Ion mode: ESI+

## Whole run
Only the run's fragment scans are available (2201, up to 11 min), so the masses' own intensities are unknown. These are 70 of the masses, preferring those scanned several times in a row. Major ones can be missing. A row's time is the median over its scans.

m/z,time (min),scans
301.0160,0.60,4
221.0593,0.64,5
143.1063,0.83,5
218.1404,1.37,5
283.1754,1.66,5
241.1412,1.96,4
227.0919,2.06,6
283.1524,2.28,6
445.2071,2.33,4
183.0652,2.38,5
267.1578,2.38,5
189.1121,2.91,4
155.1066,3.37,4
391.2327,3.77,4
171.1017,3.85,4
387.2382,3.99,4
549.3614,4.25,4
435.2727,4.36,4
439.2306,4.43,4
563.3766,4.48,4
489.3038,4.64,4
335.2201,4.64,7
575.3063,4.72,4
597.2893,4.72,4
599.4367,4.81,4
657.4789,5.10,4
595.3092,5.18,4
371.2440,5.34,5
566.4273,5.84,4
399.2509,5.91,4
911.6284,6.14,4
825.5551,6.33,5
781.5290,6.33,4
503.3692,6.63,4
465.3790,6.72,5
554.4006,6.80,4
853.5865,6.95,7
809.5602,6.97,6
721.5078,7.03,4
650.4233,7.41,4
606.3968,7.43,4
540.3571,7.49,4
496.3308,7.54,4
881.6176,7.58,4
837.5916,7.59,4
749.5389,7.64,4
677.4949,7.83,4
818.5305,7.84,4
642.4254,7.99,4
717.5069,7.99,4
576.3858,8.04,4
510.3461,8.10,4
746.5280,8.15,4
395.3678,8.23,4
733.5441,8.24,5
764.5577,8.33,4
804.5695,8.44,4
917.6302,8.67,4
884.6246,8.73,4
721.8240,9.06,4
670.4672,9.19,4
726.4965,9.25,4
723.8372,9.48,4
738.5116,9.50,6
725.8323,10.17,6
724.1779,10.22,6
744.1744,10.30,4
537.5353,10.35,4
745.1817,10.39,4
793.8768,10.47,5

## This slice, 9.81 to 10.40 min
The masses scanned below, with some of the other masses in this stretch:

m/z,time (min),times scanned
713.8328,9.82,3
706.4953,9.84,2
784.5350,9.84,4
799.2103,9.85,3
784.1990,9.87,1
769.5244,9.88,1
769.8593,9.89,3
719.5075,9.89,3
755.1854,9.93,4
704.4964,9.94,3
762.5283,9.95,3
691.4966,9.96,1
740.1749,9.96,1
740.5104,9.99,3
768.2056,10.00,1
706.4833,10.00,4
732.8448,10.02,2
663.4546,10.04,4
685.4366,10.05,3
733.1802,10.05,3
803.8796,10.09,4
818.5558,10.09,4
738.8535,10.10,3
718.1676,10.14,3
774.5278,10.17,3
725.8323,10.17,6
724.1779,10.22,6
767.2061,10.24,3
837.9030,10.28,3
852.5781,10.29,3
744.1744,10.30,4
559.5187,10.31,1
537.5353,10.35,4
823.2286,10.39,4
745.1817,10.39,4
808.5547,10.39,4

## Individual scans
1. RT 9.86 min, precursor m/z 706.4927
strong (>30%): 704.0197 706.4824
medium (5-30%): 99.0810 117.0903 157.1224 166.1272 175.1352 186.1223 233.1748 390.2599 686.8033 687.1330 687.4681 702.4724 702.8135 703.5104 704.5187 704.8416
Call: Small ions: 157.1224 C9H17O2+, 99.0810 C6H11O+.

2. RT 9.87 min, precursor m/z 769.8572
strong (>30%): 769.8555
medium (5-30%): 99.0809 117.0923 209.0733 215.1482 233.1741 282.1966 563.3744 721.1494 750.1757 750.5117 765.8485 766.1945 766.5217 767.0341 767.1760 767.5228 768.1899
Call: Small ions: 99.0809 C6H11O+.

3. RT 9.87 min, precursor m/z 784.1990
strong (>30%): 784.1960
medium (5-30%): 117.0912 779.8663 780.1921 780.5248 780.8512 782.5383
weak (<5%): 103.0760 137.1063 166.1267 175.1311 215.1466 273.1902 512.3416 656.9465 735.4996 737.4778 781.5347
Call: Small ions: 117.0912 C6H13O2+.

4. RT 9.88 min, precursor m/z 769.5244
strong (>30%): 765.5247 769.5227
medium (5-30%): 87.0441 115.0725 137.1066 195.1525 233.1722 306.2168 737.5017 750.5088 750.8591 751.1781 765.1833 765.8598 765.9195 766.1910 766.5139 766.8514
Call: Small ions: 137.1066 C8H13N2+, 87.0441 C4H7O2+.

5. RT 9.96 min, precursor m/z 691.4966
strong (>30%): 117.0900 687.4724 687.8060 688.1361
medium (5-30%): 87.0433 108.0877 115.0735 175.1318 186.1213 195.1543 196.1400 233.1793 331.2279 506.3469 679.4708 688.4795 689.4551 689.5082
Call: Small ions: 87.0433 C4H7O2+.

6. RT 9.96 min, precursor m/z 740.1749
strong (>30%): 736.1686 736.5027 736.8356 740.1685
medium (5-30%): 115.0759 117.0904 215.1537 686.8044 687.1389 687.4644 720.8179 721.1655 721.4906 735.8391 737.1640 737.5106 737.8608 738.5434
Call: Small ions: 115.0759 C6H11O2+.

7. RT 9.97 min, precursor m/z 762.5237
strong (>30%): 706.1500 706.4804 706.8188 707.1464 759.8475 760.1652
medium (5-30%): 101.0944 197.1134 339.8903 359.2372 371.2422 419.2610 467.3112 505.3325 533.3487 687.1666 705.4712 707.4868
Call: Ion formula probably C40H77NO10P+. A better scan would help confirm this. Some main peaks are unassigned, so the spectrum may be mixed.

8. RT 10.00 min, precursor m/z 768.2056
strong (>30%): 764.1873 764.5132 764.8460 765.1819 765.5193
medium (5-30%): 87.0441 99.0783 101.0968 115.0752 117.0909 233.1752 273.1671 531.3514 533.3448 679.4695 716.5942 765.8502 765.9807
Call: Small ions: 117.0909 C6H13O2+, 115.0752 C6H11O2+, 87.0441 C4H7O2+.

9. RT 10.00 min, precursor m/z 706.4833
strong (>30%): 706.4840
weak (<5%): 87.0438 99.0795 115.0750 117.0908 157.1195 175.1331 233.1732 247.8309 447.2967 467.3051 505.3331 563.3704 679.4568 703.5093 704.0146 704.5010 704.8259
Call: Small ions: 117.0908 C6H13O2+, 115.0750 C6H11O2+, 87.0438 C4H7O2+.

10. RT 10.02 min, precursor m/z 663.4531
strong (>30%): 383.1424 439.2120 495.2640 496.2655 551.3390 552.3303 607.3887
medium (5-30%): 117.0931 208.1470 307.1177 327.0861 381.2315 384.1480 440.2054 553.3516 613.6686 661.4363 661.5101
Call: Mass differences fit C4H8 to 607.3887.

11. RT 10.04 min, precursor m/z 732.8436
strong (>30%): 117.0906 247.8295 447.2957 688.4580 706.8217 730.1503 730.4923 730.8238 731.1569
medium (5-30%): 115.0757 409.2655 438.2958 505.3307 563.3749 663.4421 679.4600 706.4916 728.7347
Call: Small ions: 117.0906 C6H13O2+, 115.0757 C6H11O2+.

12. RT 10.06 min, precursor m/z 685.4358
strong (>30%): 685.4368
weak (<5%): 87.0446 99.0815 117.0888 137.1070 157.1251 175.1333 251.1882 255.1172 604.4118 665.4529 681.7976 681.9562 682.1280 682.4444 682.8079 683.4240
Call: Ion formula C42H63NaO4P+; adduct and structure open. Another ion of the same compound would help confirm this.

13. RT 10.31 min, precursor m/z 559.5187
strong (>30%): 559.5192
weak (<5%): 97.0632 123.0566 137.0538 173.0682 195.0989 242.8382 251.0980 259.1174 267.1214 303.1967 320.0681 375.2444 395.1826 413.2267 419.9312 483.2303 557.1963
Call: Ion formula probably C34H68N2NaO2+. Another ion of the same compound would help confirm this.

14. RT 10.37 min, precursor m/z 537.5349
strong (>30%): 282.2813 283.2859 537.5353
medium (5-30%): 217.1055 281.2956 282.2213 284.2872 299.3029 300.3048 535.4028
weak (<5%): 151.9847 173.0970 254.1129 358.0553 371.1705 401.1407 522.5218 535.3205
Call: Ion formula probably C34H69N2O2+.

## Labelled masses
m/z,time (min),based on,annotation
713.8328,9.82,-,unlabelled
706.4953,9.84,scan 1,unlabelled
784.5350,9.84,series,"probably an ethoxylated polymer, in a series 44.026 Da apart in neutral mass"
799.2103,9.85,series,"probably an ethoxylated polymer, in a series 44.026 Da apart in neutral mass"
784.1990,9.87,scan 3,unlabelled
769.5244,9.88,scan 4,unlabelled
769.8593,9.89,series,"probably an ethoxylated polymer, in a series 44.026 Da apart in neutral mass"
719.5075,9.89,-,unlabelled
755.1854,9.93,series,"probably an ethoxylated polymer, in a series 44.026 Da apart in neutral mass"
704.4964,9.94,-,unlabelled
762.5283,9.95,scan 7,tentatively C40H77NO10P+ (the spectrum may be mixed)
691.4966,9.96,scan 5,unlabelled
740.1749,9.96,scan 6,unlabelled
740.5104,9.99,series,"probably an ethoxylated polymer, in a series 44.026 Da apart in neutral mass"
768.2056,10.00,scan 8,unlabelled
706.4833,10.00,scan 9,unlabelled
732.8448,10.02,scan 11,unlabelled
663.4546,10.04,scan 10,unlabelled
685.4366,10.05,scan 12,probably C42H63NaO4P+
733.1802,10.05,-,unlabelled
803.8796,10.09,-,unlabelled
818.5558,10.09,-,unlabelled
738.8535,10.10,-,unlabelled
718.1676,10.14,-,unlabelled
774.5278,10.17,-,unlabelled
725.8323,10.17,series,"probably an ethoxylated polymer, in a series 44.026 Da apart in neutral mass"
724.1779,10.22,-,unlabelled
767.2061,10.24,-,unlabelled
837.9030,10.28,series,"probably an ethoxylated polymer, in a series 44.026 Da apart in neutral mass"
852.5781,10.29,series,"probably an ethoxylated polymer, in a series 44.026 Da apart in neutral mass"
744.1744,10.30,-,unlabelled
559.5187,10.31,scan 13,tentatively C34H68N2NaO2+
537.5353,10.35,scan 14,tentatively C34H69N2O2+
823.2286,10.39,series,"probably an ethoxylated polymer, in a series 44.026 Da apart in neutral mass"
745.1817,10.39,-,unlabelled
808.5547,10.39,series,"probably an ethoxylated polymer, in a series 44.026 Da apart in neutral mass"